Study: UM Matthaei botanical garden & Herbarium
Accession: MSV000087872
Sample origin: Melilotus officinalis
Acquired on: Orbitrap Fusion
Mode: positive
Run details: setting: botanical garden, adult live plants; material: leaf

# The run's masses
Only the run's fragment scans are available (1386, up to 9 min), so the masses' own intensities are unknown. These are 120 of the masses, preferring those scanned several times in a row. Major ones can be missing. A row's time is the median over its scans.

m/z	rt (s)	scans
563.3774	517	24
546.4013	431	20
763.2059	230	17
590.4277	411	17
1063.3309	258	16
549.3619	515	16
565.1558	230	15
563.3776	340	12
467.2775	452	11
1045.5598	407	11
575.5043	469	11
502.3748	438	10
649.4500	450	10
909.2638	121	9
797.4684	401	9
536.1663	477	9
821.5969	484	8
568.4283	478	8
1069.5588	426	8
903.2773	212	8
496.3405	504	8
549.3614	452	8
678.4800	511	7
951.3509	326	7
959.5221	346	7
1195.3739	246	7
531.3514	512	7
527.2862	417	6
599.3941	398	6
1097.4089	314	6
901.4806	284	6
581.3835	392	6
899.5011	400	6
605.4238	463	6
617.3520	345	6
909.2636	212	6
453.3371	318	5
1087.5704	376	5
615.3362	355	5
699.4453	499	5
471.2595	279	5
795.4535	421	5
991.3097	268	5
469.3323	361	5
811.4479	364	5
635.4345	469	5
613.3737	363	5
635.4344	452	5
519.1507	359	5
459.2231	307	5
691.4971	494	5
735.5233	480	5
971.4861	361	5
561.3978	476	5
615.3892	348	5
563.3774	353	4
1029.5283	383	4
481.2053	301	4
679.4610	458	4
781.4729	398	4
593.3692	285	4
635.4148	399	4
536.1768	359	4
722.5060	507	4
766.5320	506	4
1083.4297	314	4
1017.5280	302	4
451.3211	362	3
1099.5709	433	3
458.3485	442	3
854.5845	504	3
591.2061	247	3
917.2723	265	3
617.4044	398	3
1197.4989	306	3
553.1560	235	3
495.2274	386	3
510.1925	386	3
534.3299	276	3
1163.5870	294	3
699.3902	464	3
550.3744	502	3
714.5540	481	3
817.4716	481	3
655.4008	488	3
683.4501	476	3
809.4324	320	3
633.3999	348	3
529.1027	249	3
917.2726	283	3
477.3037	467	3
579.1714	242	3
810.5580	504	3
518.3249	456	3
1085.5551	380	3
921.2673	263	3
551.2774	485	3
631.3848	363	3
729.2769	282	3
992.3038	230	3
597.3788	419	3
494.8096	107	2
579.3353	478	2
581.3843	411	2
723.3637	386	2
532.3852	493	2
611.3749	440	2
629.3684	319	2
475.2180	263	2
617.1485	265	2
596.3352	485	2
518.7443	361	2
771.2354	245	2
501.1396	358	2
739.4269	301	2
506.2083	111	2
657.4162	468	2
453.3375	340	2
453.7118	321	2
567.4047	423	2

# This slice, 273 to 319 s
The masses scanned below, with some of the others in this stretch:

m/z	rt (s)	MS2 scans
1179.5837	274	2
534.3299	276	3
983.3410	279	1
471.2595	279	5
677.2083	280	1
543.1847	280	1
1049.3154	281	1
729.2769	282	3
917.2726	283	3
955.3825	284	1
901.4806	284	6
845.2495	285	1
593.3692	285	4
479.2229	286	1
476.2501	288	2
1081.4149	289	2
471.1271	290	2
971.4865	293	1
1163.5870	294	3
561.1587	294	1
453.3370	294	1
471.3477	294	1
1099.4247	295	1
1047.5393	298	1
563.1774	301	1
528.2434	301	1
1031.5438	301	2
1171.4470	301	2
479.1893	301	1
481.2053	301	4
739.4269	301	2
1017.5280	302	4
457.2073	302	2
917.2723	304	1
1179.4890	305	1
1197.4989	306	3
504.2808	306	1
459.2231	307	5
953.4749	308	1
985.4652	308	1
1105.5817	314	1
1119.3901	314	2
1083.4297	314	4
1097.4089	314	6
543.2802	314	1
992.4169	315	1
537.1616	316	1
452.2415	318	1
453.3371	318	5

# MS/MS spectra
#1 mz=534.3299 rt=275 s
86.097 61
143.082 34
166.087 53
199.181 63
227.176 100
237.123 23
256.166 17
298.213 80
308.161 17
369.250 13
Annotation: Ion C27H44N5O6+, likely [M+H]+ of C27H43N5O6; structure open. Likely class: Polypeptides.
Annotated peaks:
369.250: C18H33N4O4+
308.161: C15H22N3O4+
298.213: C15H28N3O3+
256.166: C12H22N3O3+
237.123: C12H17N2O3+
227.176: C12H23N2O2+
199.181: C11H23N2O+
166.087: C9H12NO2+
143.082: C6H11N2O2+
86.097: C5H12N+
Ranked candidates for C27H43N5O6 [M+H]+:
CC(C)CC(N)C(=O)NC(CC(C)C)C(=O)NC(C)C(=O)NC(C)C(=O)NC(Cc1ccccc1)C(=O)O (in silico): 0.08
CCC(C)C(N)C(=O)NC(CC(C)C)C(=O)NC(C)C(=O)NC(C)C(=O)NC(Cc1ccccc1)C(=O)O (in silico): 0.03
other: 0.89

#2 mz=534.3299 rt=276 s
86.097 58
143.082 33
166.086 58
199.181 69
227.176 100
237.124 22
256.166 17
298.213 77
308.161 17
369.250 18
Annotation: Ion C27H44N5O6+, likely [M+H]+ of C27H43N5O6; structure open.
Annotated peaks:
369.250: C18H33N4O4+
308.161: C15H22N3O4+
298.213: C15H28N3O3+
256.166: C12H22N3O3+
237.124: C12H17N2O3+
227.176: C12H23N2O2+
199.181: C11H23N2O+
166.086: C9H12NO2+
143.082: C6H11N2O2+
86.097: C5H12N+
Ranked candidates for C27H43N5O6 [M+H]+:
CC(C)CC(N)C(=O)NC(CC(C)C)C(=O)NC(C)C(=O)NC(C)C(=O)NC(Cc1ccccc1)C(=O)O (in silico): 0.08
CCC(C)C(N)C(=O)NC(CC(C)C)C(=O)NC(C)C(=O)NC(C)C(=O)NC(Cc1ccccc1)C(=O)O (in silico): 0.03
other: 0.89

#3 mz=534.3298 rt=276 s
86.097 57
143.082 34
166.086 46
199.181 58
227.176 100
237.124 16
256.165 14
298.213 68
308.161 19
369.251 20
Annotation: Ion C27H44N5O6+, likely [M+H]+ of C27H43N5O6; structure open. Likely class: Polypeptides.
Annotated peaks:
369.251: C18H33N4O4+
308.161: C15H22N3O4+
298.213: C15H28N3O3+
256.165: C12H22N3O3+
237.124: C12H17N2O3+
227.176: C12H23N2O2+
199.181: C11H23N2O+
166.086: C9H12NO2+
143.082: C6H11N2O2+
86.097: C5H12N+
Ranked candidates for C27H43N5O6 [M+H]+:
CC(C)CC(N)C(=O)NC(CC(C)C)C(=O)NC(C)C(=O)NC(C)C(=O)NC(Cc1ccccc1)C(=O)O (in silico): 0.08
CCC(C)C(N)C(=O)NC(CC(C)C)C(=O)NC(C)C(=O)NC(C)C(=O)NC(Cc1ccccc1)C(=O)O (in silico): 0.03
other: 0.89

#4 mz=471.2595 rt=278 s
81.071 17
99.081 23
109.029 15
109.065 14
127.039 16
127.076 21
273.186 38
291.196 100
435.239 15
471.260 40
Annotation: Composition C24H39O9+; not identified further.
Annotated peaks:
471.260: C24H39O9+ precursor
435.239: C24H35O7+
291.196: C18H27O3+
273.186: C18H25O2+
127.076: C7H11O2+
127.039: C6H7O3+
109.065: C7H9O+
109.029: C6H5O2+
99.081: C6H11O+
81.071: C6H9+

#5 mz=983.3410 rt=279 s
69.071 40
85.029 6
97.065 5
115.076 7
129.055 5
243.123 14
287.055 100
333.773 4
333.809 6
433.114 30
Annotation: Fragments with one fitting formula: 129.055 C6H9O3+, 115.076 C6H11O2+, 85.029 C4H5O2+. Formula: undetermined. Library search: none.

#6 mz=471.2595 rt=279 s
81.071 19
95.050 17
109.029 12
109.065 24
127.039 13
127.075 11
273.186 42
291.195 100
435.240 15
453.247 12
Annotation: Composition C24H39O9+; not identified further.
Annotated peaks:
291.195: C18H27O3+
273.186: C18H25O2+
127.075: C7H11O2+
127.039: C6H7O3+
109.065: C7H9O+
109.029: C6H5O2+
95.050: C6H7O+
81.071: C6H9+

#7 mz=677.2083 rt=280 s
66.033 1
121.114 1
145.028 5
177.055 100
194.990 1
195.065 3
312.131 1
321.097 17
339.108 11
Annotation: [M+H-H2O]+ of C32H38O17: helonioside A, COc1cc(C=CC(=O)OCC2OC(CO)(OC3OC(CO)C(O)C(O)C3O)C(OC(=O)C=Cc3ccc(O)c(OC)c3)C2O)ccc1O, or an isomer much like it.
Annotated peaks:
339.108: C16H19O8+
321.097: C16H17O7+
177.055: C10H9O3+
145.028: C9H5O2+

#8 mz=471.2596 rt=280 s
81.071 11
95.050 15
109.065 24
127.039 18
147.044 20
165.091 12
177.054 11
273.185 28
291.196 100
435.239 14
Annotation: Composition C24H39O9+; not identified further.
Annotated peaks:
435.239: C24H35O7+
291.196: C18H27O3+
273.185: C18H25O2+
177.054: C10H9O3+
165.091: C10H13O2+
147.044: C9H7O2+
127.039: C6H7O3+
109.065: C7H9O+
95.050: C6H7O+
81.071: C6H9+

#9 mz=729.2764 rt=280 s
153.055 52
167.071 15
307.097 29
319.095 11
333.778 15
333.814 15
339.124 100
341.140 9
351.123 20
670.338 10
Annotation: Composition C37H45O15+; not identified further.
Annotated peaks:
351.123: C21H19O5+
341.140: C20H21O5+
339.124: C20H19O5+
307.097: C19H15O4+
167.071: C9H11O3+
153.055: C8H9O3+

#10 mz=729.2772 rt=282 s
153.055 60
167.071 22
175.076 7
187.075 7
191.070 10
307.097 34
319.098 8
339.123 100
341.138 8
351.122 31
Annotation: Composition C37H45O15+; not identified further.
Annotated peaks:
341.138: C20H21O5+
339.123: C20H19O5+
307.097: C19H15O4+
191.070: C11H11O3+
187.075: C12H11O2+
175.076: C11H11O2+
167.071: C9H11O3+
153.055: C8H9O3+

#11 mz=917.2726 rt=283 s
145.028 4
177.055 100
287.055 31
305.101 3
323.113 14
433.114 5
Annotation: Composition C43H49O22+; not identified further. Likely class: Flavonoids.
Annotated peaks:
433.114: C21H21O10+
323.113: C16H19O7+
287.055: C15H11O6+
177.055: C10H9O3+

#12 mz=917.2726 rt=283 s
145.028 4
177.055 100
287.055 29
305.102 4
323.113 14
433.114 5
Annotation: Composition C43H49O22+; not identified further. Likely class: Flavonoids.
Annotated peaks:
433.114: C21H21O10+
323.113: C16H19O7+
305.102: C16H17O6+
287.055: C15H11O6+
177.055: C10H9O3+

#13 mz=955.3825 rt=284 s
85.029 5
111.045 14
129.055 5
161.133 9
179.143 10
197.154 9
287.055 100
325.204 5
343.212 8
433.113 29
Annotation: Fragments with one fitting formula: 161.133 C12H17+, 111.045 C6H7O2+. Formula: undetermined. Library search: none.

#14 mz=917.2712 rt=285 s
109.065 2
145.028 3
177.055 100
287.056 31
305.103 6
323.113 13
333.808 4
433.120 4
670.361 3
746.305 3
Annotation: Composition C43H49O22+; not identified further.
Annotated peaks:
433.120: C14H25O15+
323.113: C16H19O7+
305.103: C16H17O6+
287.056: C15H11O6+
177.055: C10H9O3+

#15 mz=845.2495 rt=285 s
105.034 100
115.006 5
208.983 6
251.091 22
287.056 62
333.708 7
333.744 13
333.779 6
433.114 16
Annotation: Composition C40H45O20+; not identified further.
Annotated peaks:
433.114: C21H21O10+
287.056: C15H11O6+
105.034: C7H5O+

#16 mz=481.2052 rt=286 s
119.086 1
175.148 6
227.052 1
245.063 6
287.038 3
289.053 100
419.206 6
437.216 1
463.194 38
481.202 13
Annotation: Ion C22H34NaO10+, likely [M+Na]+ of C22H34O10; structure open.
Annotated peaks:
481.202: C22H34NaO10+ precursor
463.194: C22H32NaO9+
419.206: C21H32NaO7+
289.053: C9H14NaO9+
245.063: C8H14NaO7+
175.148: C13H19+
Ranked candidates for C22H34O10 [M+Na]+:
CC1=CC(O)CC(C)(C)C1C=CC(C)OC1OC(COC(=O)CC(=O)O)C(O)C(O)C1O (in silico): 0.10
CC1=C(C=CC(C)O)C(C)(C)CC(OC2OC(COC(=O)CC(=O)O)C(O)C(O)C2O)C1 (in silico): 0.04
other: 0.86

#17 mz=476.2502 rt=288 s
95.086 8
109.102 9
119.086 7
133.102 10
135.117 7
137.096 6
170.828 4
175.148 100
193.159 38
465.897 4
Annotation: Ion C22H38NO10+, likely [M+NH4]+ of C22H34O10; structure open.
Annotated peaks:
193.159: C13H21O+
175.148: C13H19+
137.096: C9H13O+
135.117: C10H15+
133.102: C10H13+
119.086: C9H11+
109.102: C8H13+
95.086: C7H11+
Ranked candidates for C22H34O10 [M+NH4]+:
CC1=CC(=O)CC(C)(C)C1CCC(C)OC1OC(COC(=O)CC(=O)O)C(O)C(O)C1O: 0.26
other: 0.74

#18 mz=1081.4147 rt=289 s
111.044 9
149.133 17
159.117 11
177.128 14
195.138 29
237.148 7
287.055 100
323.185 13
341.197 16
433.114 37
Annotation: Fragments with one fitting formula: 149.133 C11H17+, 111.044 C6H7O2+. Formula: undetermined. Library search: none.

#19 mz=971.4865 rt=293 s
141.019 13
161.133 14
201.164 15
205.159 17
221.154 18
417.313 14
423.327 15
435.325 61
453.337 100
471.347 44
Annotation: Composition C48H75O20+; not identified further.
Annotated peaks:
471.347: C30H47O4+
453.337: C30H45O3+
423.327: C29H43O2+
221.154: C14H21O2+
205.159: C14H21O+
201.164: C15H21+
161.133: C12H17+
141.019: C6H5O4+

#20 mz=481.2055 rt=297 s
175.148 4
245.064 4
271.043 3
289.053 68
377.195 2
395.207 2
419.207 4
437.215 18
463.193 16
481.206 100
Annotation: Ion C22H34NaO10+, likely [M+Na]+ of C22H34O10; structure open.
Annotated peaks:
481.206: C22H34NaO10+ precursor
463.193: C22H32NaO9+
437.215: C21H34NaO8+
289.053: C9H14NaO9+
271.043: C9H12NaO8+
245.064: C8H14NaO7+
175.148: C13H19+
Ranked candidates for C22H34O10 [M+Na]+:
CC1=CC(O)CC(C)(C)C1C=CC(C)OC1OC(COC(=O)CC(=O)O)C(O)C(O)C1O (in silico): 0.10
CC1=C(C=CC(C)O)C(C)(C)CC(OC2OC(COC(=O)CC(=O)O)C(O)C(O)C2O)C1 (in silico): 0.04
other: 0.86

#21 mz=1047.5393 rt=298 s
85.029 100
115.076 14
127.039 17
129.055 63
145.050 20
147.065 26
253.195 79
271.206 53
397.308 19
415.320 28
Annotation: Composition C51H83O22+; not identified further. Likely class: Steroids and steroid derivatives.
Annotated peaks:
415.320: C27H43O3+
271.206: C19H27O+
253.195: C19H25+
147.065: C6H11O4+
145.050: C6H9O4+
129.055: C6H9O3+
127.039: C6H7O3+
115.076: C6H11O2+
85.029: C4H5O2+

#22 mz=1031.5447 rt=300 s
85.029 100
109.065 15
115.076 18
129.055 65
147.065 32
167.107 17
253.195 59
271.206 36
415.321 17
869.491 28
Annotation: Composition C51H83O21+; not identified further. Likely class: Steroids and steroid derivatives.
Annotated peaks:
869.491: C45H73O16+
415.321: C27H43O3+
271.206: C19H27O+
253.195: C19H25+
167.107: C10H15O2+
147.065: C6H11O4+
129.055: C6H9O3+
115.076: C6H11O2+
109.065: C7H9O+
85.029: C4H5O2+
Ranked candidates:
Protodioscin, CC(CCC1(O)OC2CC3C4CC=C5CC(OC6OC(CO)C(OC7OC(C)C(O)C(O)C7O)C(O)C6OC6OC(C)C(O)C(O)C6O)CCC5(C)C4CCC3(C)C2C1C)COC1OC(CO)C(O)C(O)C1O as [M+H-H2O]+: 0.29
Pseudoprotodioscin, CC1=C(CCC(C)COC2OC(CO)C(O)C(O)C2O)OC2CC3C4CC=C5CC(OC6OC(CO)C(OC7OC(C)C(O)C(O)C7O)C(O)C6OC6OC(C)C(O)C(O)C6O)CCC5(C)C4CCC3(C)C12 as [M+H]+: 0.06
CC(CCC1(O)OC2CC3C4CC=C5CC(OC6OC(CO)C(O)C(OC7OC(C)C(O)C(O)C7O)C6OC6OC(C)C(O)C(O)C6O)CCC5(C)C4CCC3(C)C2C1C)COC1OC(CO)C(O)C(O)C1O as [M+H-H2O]+: 0.04
other: 0.61

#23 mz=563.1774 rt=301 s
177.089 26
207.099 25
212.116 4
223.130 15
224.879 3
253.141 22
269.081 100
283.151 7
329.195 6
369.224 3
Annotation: Ion C27H31O13+, likely [M+H]+ of C27H30O13; structure open. A better scan would help confirm this.
Annotated peaks:
269.081: C16H13O4+

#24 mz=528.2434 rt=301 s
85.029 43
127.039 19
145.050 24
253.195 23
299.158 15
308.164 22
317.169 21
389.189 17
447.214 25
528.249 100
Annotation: Fragments with one fitting formula: 145.050 C6H9O4+, 127.039 C6H7O3+, 85.029 C4H5O2+. Formula: undetermined. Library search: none.

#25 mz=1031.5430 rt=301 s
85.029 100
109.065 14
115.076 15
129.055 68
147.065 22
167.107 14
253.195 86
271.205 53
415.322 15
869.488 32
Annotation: Composition C51H83O21+; not identified further. Likely class: Steroids and steroid derivatives.
Annotated peaks:
415.322: C27H43O3+
271.205: C19H27O+
253.195: C19H25+
167.107: C10H15O2+
147.065: C6H11O4+
129.055: C6H9O3+
115.076: C6H11O2+
109.065: C7H9O+
85.029: C4H5O2+
Ranked candidates:
Protodioscin, CC(CCC1(O)OC2CC3C4CC=C5CC(OC6OC(CO)C(OC7OC(C)C(O)C(O)C7O)C(O)C6OC6OC(C)C(O)C(O)C6O)CCC5(C)C4CCC3(C)C2C1C)COC1OC(CO)C(O)C(O)C1O as [M+H-H2O]+: 0.29
Pseudoprotodioscin, CC1=C(CCC(C)COC2OC(CO)C(O)C(O)C2O)OC2CC3C4CC=C5CC(OC6OC(CO)C(OC7OC(C)C(O)C(O)C7O)C(O)C6OC6OC(C)C(O)C(O)C6O)CCC5(C)C4CCC3(C)C12 as [M+H]+: 0.06
CC(CCC1(O)OC2CC3C4CC=C5CC(OC6OC(CO)C(O)C(OC7OC(C)C(O)C(O)C7O)C6OC6OC(C)C(O)C(O)C6O)CCC5(C)C4CCC3(C)C2C1C)COC1OC(CO)C(O)C(O)C1O as [M+H-H2O]+: 0.04
other: 0.61

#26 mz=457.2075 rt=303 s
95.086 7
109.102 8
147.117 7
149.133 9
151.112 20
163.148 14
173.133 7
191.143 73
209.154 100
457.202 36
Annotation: Composition C22H33O10+; not identified further.
Annotated peaks:
209.154: C13H21O2+
191.143: C13H19O+
173.133: C13H17+
163.148: C12H19+
151.112: C10H15O+
149.133: C11H17+
147.117: C11H15+
109.102: C8H13+
95.086: C7H11+

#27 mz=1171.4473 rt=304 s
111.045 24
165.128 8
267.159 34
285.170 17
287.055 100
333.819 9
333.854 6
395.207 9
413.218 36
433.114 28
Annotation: Tentatively COc1ccc(-c2coc3cc(OC4OC(COC(=O)CC5CCNCC5)C(O)C(O)C4O)c(OC)cc3c2=O)cc1 or a related isomer (C30H35NO11, [2M+H]+). Another ion of the same compound would help confirm this.
Annotated peaks:
433.114: C21H21O10+
413.218: C21H33O8+
395.207: C21H31O7+
287.055: C15H11O6+
285.170: C15H25O5+
267.159: C15H23O4+
165.128: C11H17O+
111.045: C6H7O2+

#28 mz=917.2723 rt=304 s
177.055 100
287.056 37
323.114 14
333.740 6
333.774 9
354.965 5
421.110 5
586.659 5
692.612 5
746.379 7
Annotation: Composition C43H49O22+; not identified further.
Annotated peaks:
323.114: C16H19O7+
287.056: C15H11O6+
177.055: C10H9O3+

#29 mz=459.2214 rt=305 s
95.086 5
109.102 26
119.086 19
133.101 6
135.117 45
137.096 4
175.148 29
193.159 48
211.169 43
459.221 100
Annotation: Fragments with one fitting formula: 137.096 C9H13O+, 135.117 C10H15+, 133.101 C10H13+, 119.086 C9H11+, 109.102 C8H13+, 95.086 C7H11+. Tentative formulas, best first: C20H36NaO10+, score 0.14; C26H35O5S+, score 0.10. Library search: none.

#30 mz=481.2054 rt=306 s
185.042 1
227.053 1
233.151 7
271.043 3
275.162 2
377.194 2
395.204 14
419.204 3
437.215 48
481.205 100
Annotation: Ion C22H34NaO10+, likely [M+Na]+ of C22H34O10; structure open.
Annotated peaks:
481.205: C22H34NaO10+ precursor
437.215: C21H34NaO8+
419.204: C21H32NaO7+
395.204: C19H32NaO7+
377.194: C19H30NaO6+
271.043: C9H12NaO8+
233.151: C13H22NaO2+
Ranked candidates for C22H34O10 [M+Na]+:
CC1=CC(=O)CC(C)(C)C1CCC(C)OC1OC(COC(=O)CC(=O)O)C(O)C(O)C1O: 0.35
other: 0.65

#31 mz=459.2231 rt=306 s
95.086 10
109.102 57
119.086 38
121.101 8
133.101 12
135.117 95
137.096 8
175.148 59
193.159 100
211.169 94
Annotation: Tentatively CC1=CC(=O)CC(C)(C)C1CCC(C)OC1OC(COC(=O)CC(=O)O)C(O)C(O)C1O or a related isomer (C22H34O10, [M+H]+).
Annotated peaks:
211.169: C13H23O2+
193.159: C13H21O+
175.148: C13H19+
137.096: C9H13O+
135.117: C10H15+
133.101: C10H13+
121.101: C9H13+
119.086: C9H11+
109.102: C8H13+
95.086: C7H11+

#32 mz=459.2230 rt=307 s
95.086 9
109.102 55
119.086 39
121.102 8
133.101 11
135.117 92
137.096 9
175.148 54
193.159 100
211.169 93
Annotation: Tentatively CC1=CC(=O)CC(C)(C)C1CCC(C)OC1OC(COC(=O)CC(=O)O)C(O)C(O)C1O or a related isomer (C22H34O10, [M+H]+). Likely class: Fatty Acyls.
Annotated peaks:
211.169: C13H23O2+
193.159: C13H21O+
175.148: C13H19+
137.096: C9H13O+
135.117: C10H15+
133.101: C10H13+
121.102: C9H13+
119.086: C9H11+
109.102: C8H13+
95.086: C7H11+

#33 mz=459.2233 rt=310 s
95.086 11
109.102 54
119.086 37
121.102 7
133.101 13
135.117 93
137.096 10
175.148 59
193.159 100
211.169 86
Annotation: Tentatively CC1=CC(=O)CC(C)(C)C1CCC(C)OC1OC(COC(=O)CC(=O)O)C(O)C(O)C1O or a related isomer (C22H34O10, [M+H]+). Likely class: Fatty Acyls.
Annotated peaks:
211.169: C13H23O2+
193.159: C13H21O+
175.148: C13H19+
137.096: C9H13O+
135.117: C10H15+
133.101: C10H13+
121.102: C9H13+
119.086: C9H11+
109.102: C8H13+
95.086: C7H11+

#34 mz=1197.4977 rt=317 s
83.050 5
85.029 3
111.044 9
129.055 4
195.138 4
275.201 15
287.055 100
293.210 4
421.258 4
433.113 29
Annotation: Tentative composition C66H69N8O14+. Another ion of the same compound would help confirm this.
Annotated peaks:
433.113: C21H21O10+
287.055: C15H11O6+
275.201: C18H27O2+
195.138: C12H19O2+
129.055: C6H9O3+
111.044: C6H7O2+
83.050: C5H7O+

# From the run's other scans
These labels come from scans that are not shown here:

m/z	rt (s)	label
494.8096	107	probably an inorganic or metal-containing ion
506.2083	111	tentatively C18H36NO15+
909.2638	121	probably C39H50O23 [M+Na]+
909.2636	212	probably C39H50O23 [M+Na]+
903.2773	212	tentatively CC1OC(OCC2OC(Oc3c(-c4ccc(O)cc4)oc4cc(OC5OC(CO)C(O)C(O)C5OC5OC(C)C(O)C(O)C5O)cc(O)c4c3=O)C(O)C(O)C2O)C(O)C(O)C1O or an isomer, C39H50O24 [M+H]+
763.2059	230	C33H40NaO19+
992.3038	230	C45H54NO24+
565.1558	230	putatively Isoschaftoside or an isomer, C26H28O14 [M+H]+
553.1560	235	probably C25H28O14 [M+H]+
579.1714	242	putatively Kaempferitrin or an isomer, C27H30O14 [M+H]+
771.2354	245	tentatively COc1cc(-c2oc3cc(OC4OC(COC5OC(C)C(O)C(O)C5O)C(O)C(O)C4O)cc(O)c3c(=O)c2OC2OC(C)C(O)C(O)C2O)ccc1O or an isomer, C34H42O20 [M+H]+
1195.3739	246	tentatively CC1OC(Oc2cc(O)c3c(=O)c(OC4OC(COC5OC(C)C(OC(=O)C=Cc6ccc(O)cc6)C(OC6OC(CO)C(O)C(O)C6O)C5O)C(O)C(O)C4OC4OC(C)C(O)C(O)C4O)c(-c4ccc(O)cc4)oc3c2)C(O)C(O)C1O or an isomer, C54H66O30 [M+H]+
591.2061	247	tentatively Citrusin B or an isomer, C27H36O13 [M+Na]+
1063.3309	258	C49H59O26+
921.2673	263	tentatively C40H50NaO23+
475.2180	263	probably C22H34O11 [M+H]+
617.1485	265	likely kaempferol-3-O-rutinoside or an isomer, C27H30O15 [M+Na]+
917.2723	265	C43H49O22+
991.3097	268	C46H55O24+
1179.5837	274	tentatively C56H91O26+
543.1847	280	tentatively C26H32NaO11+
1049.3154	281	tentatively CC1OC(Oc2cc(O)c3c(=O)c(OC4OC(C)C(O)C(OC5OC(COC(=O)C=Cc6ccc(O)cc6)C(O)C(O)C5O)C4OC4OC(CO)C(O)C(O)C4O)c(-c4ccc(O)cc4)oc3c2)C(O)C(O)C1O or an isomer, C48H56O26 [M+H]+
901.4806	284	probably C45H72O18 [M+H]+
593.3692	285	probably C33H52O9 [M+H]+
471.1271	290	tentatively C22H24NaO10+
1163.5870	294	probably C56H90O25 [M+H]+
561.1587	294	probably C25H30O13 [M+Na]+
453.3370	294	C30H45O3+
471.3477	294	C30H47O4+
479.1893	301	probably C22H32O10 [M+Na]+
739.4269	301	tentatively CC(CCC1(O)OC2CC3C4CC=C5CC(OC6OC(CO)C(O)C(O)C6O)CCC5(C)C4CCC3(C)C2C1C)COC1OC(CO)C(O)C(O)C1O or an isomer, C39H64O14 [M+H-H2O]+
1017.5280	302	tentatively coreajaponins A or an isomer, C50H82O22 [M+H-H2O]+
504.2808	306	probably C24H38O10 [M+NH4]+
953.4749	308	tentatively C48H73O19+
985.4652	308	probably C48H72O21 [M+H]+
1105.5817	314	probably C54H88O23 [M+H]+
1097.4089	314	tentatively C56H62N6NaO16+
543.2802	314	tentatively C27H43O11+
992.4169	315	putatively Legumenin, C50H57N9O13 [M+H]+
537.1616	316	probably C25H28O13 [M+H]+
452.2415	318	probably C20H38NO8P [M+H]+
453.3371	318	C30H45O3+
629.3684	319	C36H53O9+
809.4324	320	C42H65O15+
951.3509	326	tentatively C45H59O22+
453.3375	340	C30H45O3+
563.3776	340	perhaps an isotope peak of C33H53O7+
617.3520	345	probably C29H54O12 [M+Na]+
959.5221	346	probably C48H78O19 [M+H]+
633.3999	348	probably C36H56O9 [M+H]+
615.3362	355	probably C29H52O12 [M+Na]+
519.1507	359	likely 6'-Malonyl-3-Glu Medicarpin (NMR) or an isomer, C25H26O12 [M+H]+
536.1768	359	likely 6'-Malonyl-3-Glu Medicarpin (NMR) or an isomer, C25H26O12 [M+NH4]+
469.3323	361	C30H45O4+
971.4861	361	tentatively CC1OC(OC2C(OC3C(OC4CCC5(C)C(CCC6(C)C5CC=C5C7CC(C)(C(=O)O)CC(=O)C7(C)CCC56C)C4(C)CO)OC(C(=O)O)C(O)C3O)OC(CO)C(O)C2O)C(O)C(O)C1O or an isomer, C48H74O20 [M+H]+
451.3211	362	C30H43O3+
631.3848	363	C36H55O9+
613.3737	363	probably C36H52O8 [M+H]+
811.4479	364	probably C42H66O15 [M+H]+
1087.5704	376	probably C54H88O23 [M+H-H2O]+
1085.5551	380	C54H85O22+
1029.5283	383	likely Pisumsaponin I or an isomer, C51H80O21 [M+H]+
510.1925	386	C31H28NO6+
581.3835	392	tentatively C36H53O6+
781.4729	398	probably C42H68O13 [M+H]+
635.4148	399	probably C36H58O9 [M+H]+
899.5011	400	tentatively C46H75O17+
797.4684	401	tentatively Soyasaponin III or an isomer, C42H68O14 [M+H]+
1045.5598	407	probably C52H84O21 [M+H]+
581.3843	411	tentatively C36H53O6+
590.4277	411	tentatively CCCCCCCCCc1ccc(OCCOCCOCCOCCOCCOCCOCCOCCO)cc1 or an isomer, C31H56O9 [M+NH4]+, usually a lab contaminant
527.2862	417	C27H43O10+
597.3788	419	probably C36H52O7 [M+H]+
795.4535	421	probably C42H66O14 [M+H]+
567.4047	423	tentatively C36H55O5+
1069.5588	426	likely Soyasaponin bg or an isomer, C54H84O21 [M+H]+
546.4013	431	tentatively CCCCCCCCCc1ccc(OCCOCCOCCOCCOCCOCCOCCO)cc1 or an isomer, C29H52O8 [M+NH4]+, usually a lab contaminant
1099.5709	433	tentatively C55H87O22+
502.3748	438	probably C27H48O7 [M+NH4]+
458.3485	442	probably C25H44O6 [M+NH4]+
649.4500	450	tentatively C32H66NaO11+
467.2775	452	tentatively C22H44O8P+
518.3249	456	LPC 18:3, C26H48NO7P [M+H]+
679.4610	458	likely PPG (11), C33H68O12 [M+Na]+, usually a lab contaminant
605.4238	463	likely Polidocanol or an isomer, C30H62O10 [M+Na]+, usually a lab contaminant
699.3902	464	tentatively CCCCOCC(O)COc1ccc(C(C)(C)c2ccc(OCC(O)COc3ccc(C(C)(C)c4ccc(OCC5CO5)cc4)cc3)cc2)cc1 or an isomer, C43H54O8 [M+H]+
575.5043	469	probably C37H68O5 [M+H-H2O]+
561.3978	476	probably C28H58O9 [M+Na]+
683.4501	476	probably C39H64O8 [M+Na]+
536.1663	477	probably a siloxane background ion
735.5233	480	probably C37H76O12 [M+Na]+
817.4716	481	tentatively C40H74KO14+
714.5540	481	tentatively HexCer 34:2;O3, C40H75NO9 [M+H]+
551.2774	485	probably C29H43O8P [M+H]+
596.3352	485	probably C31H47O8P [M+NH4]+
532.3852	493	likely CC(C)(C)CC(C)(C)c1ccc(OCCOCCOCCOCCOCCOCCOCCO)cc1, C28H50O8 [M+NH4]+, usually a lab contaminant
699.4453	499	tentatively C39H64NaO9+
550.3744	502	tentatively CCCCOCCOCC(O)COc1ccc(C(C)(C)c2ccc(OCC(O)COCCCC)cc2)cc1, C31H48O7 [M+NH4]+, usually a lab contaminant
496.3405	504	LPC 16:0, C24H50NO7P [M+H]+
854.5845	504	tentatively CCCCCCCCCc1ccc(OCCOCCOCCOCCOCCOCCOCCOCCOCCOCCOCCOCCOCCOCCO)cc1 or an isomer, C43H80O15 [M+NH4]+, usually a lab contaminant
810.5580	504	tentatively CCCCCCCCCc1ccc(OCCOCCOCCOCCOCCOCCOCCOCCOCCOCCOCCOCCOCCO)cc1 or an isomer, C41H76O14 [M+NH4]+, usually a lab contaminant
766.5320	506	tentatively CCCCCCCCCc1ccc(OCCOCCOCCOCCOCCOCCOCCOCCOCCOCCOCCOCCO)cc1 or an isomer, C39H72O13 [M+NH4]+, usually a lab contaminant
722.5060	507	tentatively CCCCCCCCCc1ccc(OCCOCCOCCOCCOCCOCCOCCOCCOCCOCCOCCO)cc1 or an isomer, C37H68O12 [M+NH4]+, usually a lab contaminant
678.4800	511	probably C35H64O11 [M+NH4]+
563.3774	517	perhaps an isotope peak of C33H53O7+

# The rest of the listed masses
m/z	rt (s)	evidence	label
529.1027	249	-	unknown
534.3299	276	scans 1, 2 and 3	probably C27H43N5O6 [M+H]+
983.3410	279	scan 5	unknown
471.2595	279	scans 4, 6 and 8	C24H39O9+
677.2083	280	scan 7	helonioside A or an isomer, C32H38O17 [M+H-H2O]+
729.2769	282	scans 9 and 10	C37H45O15+
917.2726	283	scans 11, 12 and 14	C43H49O22+
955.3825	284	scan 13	unknown
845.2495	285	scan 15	C40H45O20+
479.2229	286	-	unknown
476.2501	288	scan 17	probably C22H34O10 [M+NH4]+
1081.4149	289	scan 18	unknown
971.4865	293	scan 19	C48H75O20+
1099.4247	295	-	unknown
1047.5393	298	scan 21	C51H83O22+
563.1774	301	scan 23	probably C27H30O13 [M+H]+
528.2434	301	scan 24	unknown
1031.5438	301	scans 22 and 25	C51H83O21+
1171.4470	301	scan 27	tentatively COc1ccc(-c2coc3cc(OC4OC(COC(=O)CC5CCNCC5)C(O)C(O)C4O)c(OC)cc3c2=O)cc1 or an isomer, C30H35NO11 [2M+H]+
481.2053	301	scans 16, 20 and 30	probably C22H34O10 [M+Na]+
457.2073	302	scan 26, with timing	probably [M+H]+ of the molecule that gives 479.1893 (C22H32O10)
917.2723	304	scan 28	C43H49O22+
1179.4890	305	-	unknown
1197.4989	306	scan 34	tentatively C66H69N8O14+
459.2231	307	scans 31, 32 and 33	tentatively CC1=CC(=O)CC(C)(C)C1CCC(C)OC1OC(COC(=O)CC(=O)O)C(O)C(O)C1O or an isomer, C22H34O10 [M+H]+
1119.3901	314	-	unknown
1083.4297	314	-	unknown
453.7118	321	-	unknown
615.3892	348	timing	probably [M+H-H2O]+ of the molecule that gives 633.3999 (C36H56O9)
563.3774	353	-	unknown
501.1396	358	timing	probably [M+H-H2O]+ of the molecule that gives 519.1507 (likely 6'-Malonyl-3-Glu Medicarpin (NMR) or an isomer)
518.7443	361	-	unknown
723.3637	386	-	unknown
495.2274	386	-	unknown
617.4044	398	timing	probably [M+H-H2O]+ of the molecule that gives 635.4148 (C36H58O9)
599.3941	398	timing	probably [M+H-2H2O]+ of the molecule that gives 635.4148 (C36H58O9)
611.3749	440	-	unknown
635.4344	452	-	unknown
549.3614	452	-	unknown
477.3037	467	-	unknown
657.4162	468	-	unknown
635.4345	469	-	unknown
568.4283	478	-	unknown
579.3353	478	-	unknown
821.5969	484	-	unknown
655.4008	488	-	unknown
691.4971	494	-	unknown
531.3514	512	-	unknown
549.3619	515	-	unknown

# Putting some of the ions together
- At 301 s, 2 masses probably come from one molecule, C22H32O10: 479.1893 [M+Na]+ and 457.2073 [M+H]+.
- At 348 s, 2 masses probably come from one molecule, C36H56O9: 633.3999 [M+H]+ and 615.3892 [M+H-H2O]+.
- At 359 s, 2 masses probably come from one molecule, likely 6'-Malonyl-3-Glu Medicarpin (NMR) or an isomer (C25H26O12): 519.1507 [M+H]+ and 501.1396 [M+H-H2O]+.
- At 399 s, 3 masses probably come from one molecule, C36H58O9: 635.4148 [M+H]+, 617.4044 [M+H-H2O]+ and 599.3941 [M+H-2H2O]+.